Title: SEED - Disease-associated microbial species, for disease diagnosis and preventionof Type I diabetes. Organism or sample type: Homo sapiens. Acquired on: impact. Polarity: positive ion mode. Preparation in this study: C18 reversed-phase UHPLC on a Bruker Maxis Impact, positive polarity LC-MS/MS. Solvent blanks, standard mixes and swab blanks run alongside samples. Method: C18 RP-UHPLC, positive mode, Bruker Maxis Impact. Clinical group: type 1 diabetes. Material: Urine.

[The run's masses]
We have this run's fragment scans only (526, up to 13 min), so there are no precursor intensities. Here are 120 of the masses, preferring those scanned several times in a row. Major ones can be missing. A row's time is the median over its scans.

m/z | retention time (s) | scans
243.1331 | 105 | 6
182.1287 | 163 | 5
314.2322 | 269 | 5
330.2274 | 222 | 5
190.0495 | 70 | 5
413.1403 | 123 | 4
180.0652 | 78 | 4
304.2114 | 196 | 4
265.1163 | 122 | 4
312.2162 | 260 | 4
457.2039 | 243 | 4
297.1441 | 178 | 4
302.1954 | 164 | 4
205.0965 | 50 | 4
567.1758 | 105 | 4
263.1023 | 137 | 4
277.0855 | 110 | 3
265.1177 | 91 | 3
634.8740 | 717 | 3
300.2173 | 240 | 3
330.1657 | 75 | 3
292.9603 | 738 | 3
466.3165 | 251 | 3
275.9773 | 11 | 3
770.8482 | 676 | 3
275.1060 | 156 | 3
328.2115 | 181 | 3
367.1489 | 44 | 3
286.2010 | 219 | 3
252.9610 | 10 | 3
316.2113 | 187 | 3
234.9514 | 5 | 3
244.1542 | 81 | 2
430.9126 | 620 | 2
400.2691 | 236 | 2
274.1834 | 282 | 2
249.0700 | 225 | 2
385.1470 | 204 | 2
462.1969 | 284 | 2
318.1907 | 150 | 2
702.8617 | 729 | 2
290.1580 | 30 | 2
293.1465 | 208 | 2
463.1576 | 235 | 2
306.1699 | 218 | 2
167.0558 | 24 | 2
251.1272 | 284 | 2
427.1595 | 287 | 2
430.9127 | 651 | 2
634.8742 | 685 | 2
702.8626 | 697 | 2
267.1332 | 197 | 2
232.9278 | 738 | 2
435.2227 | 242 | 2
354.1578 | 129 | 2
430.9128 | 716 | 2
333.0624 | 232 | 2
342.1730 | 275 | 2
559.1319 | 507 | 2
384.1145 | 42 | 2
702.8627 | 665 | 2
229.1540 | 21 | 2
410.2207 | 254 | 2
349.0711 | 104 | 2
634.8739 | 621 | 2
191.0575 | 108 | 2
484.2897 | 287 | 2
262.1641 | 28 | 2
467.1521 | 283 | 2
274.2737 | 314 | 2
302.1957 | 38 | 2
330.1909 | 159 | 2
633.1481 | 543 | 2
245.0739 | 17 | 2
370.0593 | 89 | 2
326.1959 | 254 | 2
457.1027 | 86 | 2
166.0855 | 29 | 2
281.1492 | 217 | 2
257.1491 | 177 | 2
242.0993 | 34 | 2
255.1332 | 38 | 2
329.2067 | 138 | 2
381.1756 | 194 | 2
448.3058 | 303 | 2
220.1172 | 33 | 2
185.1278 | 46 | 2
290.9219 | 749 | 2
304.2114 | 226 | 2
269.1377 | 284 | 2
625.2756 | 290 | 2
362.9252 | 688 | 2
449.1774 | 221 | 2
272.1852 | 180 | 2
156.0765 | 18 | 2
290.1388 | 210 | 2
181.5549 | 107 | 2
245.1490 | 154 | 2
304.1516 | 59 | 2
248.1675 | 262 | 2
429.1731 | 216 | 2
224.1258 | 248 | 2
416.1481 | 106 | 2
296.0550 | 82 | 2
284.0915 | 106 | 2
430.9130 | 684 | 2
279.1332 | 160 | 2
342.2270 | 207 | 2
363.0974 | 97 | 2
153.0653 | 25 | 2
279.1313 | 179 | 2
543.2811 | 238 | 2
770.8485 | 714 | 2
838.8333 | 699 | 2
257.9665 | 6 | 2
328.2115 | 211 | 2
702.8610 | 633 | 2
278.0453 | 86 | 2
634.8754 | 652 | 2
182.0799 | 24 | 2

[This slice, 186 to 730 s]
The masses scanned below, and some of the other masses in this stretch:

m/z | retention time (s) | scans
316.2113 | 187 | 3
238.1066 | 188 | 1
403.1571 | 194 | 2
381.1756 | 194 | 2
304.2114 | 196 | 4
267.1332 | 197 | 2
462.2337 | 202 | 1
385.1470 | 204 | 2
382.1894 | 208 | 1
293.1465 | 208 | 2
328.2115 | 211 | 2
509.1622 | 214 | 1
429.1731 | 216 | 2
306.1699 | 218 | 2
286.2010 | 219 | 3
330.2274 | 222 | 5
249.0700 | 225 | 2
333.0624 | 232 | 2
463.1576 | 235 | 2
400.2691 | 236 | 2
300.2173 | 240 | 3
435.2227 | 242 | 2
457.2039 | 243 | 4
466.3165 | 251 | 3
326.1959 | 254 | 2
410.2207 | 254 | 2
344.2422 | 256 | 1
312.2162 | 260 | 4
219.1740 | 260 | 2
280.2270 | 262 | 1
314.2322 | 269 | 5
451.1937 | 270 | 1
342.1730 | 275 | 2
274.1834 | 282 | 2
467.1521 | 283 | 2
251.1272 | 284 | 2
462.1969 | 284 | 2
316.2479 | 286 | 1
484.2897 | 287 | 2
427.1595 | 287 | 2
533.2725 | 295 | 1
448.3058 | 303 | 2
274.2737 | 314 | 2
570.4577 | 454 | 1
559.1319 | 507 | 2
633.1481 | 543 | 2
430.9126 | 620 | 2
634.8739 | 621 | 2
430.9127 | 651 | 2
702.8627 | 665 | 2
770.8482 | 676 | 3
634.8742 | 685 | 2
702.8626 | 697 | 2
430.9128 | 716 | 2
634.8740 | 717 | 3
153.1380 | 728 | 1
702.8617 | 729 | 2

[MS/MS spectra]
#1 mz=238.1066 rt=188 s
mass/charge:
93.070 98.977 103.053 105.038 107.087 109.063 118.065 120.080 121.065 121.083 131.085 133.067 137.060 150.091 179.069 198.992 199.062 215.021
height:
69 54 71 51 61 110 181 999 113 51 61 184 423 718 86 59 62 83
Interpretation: Likely formula C12H15NO4 ([M+H]+, ion C12H16NO4+).
Fragment ions:
- 93.070: C7H9+
- 118.065: C8H8N+
- 120.080: C8H10N+
- 121.065: C8H9O+
- 131.085: C10H11+
- 137.060: C8H9O2+
- 150.091: C9H12NO+
- 179.069: C10H11O3+

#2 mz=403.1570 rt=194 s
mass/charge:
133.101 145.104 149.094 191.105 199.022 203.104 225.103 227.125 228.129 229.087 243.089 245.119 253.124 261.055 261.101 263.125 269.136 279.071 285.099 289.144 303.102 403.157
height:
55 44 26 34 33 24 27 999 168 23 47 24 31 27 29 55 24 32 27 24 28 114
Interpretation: Ion formula C16H28NaO10+; adduct and structure open.
Fragment ions:
- 133.101: C10H13+
- 227.125: C10H20NaO4+
- 263.125: C13H20NaO4+
- 403.157: precursor

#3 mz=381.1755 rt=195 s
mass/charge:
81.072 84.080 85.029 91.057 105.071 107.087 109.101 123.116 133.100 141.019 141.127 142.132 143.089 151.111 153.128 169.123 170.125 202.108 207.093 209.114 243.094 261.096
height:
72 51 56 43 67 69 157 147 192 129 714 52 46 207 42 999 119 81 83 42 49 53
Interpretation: Likely formula C16H28O10 ([M+H]+, ion C16H29O10+).
Fragment ions:
- 85.029: C4H5O2+
- 105.071: C8H9+
- 109.101: C8H13+
- 123.116: C9H15+
- 133.100: C10H13+
- 141.127: C9H17O+
- 151.111: C10H15O+
- 153.128: C10H17O+
- 169.123: C10H17O2+
- 261.096: C11H17O7+

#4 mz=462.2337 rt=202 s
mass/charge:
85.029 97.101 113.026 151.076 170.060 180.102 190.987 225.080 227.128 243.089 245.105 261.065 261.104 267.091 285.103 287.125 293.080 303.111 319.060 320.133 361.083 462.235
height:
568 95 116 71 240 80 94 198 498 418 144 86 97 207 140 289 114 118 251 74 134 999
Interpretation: Ion formula probably C21H36NO10+. This scan alone may not settle the call.
Fragment ions:
- 85.029: C4H5O2+
- 97.101: C7H13+
- 151.076: C9H11O2+
- 170.060: C11H8NO+
- 180.102: C10H14NO2+
- 227.128: C12H19O4+
- 243.089: C14H13NO3+•
- 245.105: C14H15NO3+•
- 320.133: C13H22NO8+
- 462.235: precursor

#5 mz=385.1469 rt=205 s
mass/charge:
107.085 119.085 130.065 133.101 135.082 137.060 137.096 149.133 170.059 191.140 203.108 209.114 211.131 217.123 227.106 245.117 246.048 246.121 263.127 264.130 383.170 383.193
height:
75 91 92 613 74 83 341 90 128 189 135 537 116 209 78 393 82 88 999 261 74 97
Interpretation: Ion formula probably C16H26NaO9+. This scan alone may not settle the call.
Fragment ions:
- 107.085: C8H11+
- 119.085: C9H11+
- 133.101: C10H13+
- 137.060: C8H9O2+
- 137.096: C9H13O+
- 149.133: C11H17+
- 191.140: C11H20NaO+
- 209.114: C10H18NaO3+
- 211.131: C12H19O3+
- 227.106: C15H15O2+
- 245.117: C15H17O3+
- 263.127: C15H19O4+

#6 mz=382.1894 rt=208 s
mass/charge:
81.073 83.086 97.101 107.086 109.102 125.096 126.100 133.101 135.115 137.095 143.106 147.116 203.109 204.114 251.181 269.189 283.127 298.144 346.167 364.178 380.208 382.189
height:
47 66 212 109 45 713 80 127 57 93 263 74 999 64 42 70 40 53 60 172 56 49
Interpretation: Ion formula probably C16H32NO7S+.
Fragment ions:
- 83.086: C6H11+
- 97.101: C7H13+
- 107.086: C8H11+
- 109.102: C8H13+
- 125.096: C8H13O+
- 133.101: C10H13+
- 137.095: C9H13O+
- 143.106: C8H15O2+
- 147.116: C11H15+
- 203.109: C10H19O2S+
- 346.167: C16H28NO5S+
- 364.178: C16H30NO6S+
- 382.189: precursor

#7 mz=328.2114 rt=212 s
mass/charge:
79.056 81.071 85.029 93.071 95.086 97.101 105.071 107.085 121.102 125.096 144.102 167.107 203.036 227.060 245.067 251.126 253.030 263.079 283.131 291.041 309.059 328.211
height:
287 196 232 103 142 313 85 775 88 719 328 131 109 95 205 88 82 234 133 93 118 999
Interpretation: Ion formula C17H30NO5+; adduct and structure open.
Fragment ions:
- 85.029: C4H5O2+
- 93.071: C7H9+
- 95.086: C7H11+
- 97.101: C7H13+
- 107.085: C8H11+
- 121.102: C9H13+
- 125.096: C8H13O+
- 144.102: C7H14NO2+
- 167.107: C10H15O2+
- 251.126: C14H19O4+
- 328.211: precursor

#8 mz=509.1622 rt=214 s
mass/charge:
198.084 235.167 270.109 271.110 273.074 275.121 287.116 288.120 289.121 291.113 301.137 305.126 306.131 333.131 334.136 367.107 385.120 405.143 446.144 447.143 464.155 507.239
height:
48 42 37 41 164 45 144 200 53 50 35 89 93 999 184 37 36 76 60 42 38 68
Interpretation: Likely formula C22H30O12 ([M+Na]+, ion C22H30NaO12+). This ion alone may not settle the call.
Fragment ions:
- 235.167: C13H24NaO2+
- 288.120: C13H20O7+•
- 333.131: C16H22NaO6+

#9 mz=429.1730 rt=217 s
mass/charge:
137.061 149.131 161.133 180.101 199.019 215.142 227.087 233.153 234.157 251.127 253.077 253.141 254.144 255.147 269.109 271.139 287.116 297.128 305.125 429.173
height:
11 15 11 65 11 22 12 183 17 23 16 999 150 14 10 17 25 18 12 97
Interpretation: Likely formula C18H30O10 ([M+Na]+, ion C18H30NaO10+).
Fragment ions:
- 233.153: C15H21O2+
- 253.141: C12H22NaO4+
- 429.173: precursor

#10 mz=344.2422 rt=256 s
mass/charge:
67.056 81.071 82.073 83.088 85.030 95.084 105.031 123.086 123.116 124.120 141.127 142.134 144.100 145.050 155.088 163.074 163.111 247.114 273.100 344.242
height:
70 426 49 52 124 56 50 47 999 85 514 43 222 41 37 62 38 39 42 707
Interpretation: Ion formula C18H34NO5+; adduct and structure open.
Fragment ions:
- 81.071: C6H9+
- 95.084: C7H11+
- 123.116: C9H15+
- 141.127: C9H17O+
- 145.050: C6H9O4+
- 163.074: C10H11O2+
- 344.242: precursor

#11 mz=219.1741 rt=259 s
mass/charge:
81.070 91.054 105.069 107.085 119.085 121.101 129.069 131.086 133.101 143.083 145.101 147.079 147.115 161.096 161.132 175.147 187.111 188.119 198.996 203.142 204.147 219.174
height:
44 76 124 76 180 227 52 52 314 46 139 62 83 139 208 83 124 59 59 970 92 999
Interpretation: Ion formula C15H23O+; adduct and structure open.
Fragment ions:
- 81.070: C6H9+
- 91.054: C7H7+
- 105.069: C8H9+
- 107.085: C8H11+
- 119.085: C9H11+
- 121.101: C9H13+
- 131.086: C10H11+
- 133.101: C10H13+
- 145.101: C11H13+
- 147.079: C10H11O+
- 161.096: C11H13O+
- 161.132: C12H17+
- 175.147: C13H19+
- 203.142: C14H19O+
- 219.174: precursor

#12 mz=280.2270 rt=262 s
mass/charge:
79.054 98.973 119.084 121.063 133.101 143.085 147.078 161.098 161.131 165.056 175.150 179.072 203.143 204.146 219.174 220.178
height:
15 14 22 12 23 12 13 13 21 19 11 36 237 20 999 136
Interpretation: Ion formula C17H30NO2+; adduct and structure open. Likely class: Benzene and substituted derivatives.
Fragment ions:
- 203.143: C14H19O+
- 219.174: C15H23O+

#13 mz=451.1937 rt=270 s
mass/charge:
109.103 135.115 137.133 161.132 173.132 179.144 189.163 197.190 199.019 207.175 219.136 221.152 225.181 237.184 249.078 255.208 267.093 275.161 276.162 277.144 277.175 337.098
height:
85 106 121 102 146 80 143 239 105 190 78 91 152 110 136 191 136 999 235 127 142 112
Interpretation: Likely formula C21H32O9 ([M+Na]+, ion C21H32NaO9+).
Fragment ions:
- 137.133: C10H17+
- 161.132: C12H17+
- 173.132: C13H17+
- 189.163: C14H21+
- 197.190: C13H25O+
- 207.175: C14H23O+
- 225.181: C12H26NaO2+
- 237.184: C15H25O2+
- 275.161: C15H24NaO3+
- 277.144: C16H21O4+
- 277.175: C15H26NaO3+

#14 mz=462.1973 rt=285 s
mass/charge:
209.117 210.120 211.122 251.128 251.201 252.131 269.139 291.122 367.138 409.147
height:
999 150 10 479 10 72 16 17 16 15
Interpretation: Likely formula C20H28O11 ([M+NH4]+, ion C20H32NO11+).
Fragment ions:
- 209.117: C12H17O3+
- 251.128: C14H19O4+

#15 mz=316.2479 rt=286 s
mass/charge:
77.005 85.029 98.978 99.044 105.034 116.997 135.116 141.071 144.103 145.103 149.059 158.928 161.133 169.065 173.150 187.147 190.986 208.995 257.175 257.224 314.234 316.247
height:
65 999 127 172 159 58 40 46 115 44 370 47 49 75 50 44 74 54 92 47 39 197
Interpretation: Lipid: CAR 10:0 (C17H33NO4, [M+H]+).
Fragment ions:
- 85.029: C4H5O2+
- 99.044: C5H7O2+
- 105.034: C7H5O+
- 135.116: C10H15+
- 141.071: C11H9+
- 149.059: C9H9O2+
- 161.133: C12H17+
- 187.147: C14H19+
- 257.175: C14H25O4+
- 316.247: precursor

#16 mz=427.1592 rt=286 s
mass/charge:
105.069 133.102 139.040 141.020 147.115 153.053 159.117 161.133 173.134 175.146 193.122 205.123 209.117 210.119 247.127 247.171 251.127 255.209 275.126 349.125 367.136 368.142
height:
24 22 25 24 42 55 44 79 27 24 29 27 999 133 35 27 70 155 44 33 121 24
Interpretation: Ion formula C20H27O10+; adduct and structure open.
Fragment ions:
- 153.053: C8H9O3+
- 159.117: C12H15+
- 161.133: C12H17+
- 209.117: C12H17O3+
- 251.127: C14H19O4+
- 275.126: C16H19O4+
- 367.136: C18H23O8+

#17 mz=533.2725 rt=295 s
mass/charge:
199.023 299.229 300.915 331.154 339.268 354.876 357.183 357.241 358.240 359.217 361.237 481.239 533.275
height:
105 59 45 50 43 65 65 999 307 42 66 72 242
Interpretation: Likely formula C27H42O9 ([M+Na]+, ion C27H42NaO9+).
Fragment ions:
- 199.023: C8H7O6+
- 331.154: C19H23O5+
- 339.268: C24H35O+
- 359.217: C20H32NaO4+
- 361.237: C22H33O4+
- 481.239: C23H38NaO9+
- 533.275: precursor
Structure candidates for C27H42O9 [M+Na]+, most likely first:
- 17alpha-hydroxypregnanolone glucuronide, CC(=O)C1(O)CCC2C3CCC4CC(OC5OC(C(=O)O)C(O)C(O)C5O)CCC4(C)C3CCC21C (8%)
- CC12CCC(O)CC1CCC1C2CCC2(C)C(C(=O)COC3OC(C(=O)O)C(O)C(O)C3O)CCC12 (6%)
- not listed (86%)

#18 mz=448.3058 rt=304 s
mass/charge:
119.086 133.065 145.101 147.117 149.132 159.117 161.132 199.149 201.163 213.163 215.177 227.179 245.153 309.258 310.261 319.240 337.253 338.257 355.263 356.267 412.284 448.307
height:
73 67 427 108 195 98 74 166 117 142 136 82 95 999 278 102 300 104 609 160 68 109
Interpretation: Ion formula C26H42NO5+; adduct and structure open.
Fragment ions:
- 119.086: C9H11+
- 133.065: C9H9O+
- 145.101: C11H13+
- 147.117: C11H15+
- 149.132: C11H17+
- 159.117: C12H15+
- 161.132: C12H17+
- 199.149: C15H19+
- 201.163: C15H21+
- 213.163: C16H21+
- 227.179: C17H23+
- 245.153: C16H21O2+
- 309.258: C23H33+
- 319.240: C24H31+
- 337.253: C24H33O+
- 355.263: C24H35O2+
- 412.284: C26H38NO3+
- 448.307: precursor

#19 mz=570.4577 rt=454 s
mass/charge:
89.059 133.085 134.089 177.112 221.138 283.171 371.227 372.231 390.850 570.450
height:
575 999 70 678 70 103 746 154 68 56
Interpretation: Likely formula C29H60O9 ([M+NH4]+, ion C29H64NO9+).
Fragment ions:
- 89.059: C4H9O2+
- 133.085: C6H13O3+
- 177.112: C8H17O4+
- 221.138: C10H21O5+
- 371.227: C16H35O9+
- 570.450: precursor
Structure candidates for C29H60O9 [M+NH4]+, most likely first:
- CCCCCCCCCCCC(C)OCCOCCOCCOCCOCCOCCOCCOCCO (26%)
- CCCCCCCCCCCCCOCCOCCOCCOCCOCCOCCOCCOCCO (14%)
- CCCCCCCCCCC(CC)OCCOCCOCCOCCOCCOCCOCCOCCO (in silico) (4%)
- CCCCCCC(CCCCCC)OCCOCCOCCOCCOCCOCCOCCOCCO (in silico) (3%)
- not listed (53%)

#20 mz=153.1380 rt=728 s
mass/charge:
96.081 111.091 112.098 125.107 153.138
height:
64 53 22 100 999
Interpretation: Ion formula C9H17N2+; adduct and structure open.
Fragment ions:
- 96.081: C6H10N+
- 111.091: C6H11N2+
- 125.107: C7H13N2+
- 153.138: precursor

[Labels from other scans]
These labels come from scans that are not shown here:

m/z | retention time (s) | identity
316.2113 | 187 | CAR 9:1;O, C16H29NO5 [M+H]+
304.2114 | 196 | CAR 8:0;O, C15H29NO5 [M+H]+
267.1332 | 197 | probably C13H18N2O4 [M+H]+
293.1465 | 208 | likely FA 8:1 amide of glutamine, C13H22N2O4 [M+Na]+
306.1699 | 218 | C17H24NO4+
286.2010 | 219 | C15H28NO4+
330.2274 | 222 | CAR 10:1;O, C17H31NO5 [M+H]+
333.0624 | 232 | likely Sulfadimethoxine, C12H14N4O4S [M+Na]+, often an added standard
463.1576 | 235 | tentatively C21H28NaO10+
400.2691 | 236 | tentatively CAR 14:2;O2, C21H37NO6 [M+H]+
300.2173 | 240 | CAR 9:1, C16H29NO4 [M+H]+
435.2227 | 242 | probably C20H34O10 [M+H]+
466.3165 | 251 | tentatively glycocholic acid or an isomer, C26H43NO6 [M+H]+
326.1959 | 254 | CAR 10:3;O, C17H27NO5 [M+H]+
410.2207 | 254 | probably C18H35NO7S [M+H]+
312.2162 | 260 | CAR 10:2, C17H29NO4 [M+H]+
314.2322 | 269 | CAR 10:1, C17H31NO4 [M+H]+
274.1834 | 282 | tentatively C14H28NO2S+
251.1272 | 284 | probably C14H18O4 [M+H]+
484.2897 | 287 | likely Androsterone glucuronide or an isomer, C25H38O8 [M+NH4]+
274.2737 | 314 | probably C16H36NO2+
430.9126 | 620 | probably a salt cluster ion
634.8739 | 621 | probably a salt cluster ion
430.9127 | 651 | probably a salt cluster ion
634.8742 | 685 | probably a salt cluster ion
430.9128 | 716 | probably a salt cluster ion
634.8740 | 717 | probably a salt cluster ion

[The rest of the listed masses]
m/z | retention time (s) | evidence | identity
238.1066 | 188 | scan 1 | probably C12H15NO4 [M+H]+
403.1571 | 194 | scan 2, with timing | probably [M+Na]+ of the molecule that gives 381.1756 (C16H28O10)
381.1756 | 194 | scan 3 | probably C16H28O10 [M+H]+
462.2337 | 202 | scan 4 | tentatively C21H36NO10+
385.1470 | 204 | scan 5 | tentatively C16H26NaO9+
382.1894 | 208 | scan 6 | tentatively C16H32NO7S+
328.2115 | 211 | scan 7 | C17H30NO5+
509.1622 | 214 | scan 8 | probably C22H30O12 [M+Na]+
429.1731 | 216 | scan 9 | probably C18H30O10 [M+Na]+
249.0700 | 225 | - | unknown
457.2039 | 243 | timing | probably [M+Na]+ of the molecule that gives 435.2227 (C20H34O10)
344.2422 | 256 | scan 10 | C18H34NO5+
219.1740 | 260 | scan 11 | C15H23O+
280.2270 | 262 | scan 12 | C17H30NO2+
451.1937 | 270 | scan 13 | probably C21H32O9 [M+Na]+
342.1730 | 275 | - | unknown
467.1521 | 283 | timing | probably [M+Na]+ of the molecule that gives 462.1969 (C20H28O11)
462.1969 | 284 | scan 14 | probably C20H28O11 [M+NH4]+
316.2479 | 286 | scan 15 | CAR 10:0, C17H33NO4 [M+H]+
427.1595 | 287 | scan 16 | C20H27O10+
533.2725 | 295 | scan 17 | probably C27H42O9 [M+Na]+
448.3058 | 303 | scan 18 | C26H42NO5+
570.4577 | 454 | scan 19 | probably C29H60O9 [M+NH4]+
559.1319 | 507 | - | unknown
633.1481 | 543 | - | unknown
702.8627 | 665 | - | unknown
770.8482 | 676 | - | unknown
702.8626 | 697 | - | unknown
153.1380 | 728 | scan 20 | C9H17N2+
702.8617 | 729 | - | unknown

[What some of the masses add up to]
- At 194 s, 2 masses probably come from one molecule, C16H28O10: 381.1756 [M+H]+ and 403.1571 [M+Na]+.
- At 242 s, 2 masses probably come from one molecule, C20H34O10: 435.2227 [M+H]+ and 457.2039 [M+Na]+.
- At 284 s, 2 masses probably come from one molecule, C20H28O11: 462.1969 [M+NH4]+ and 467.1521 [M+Na]+.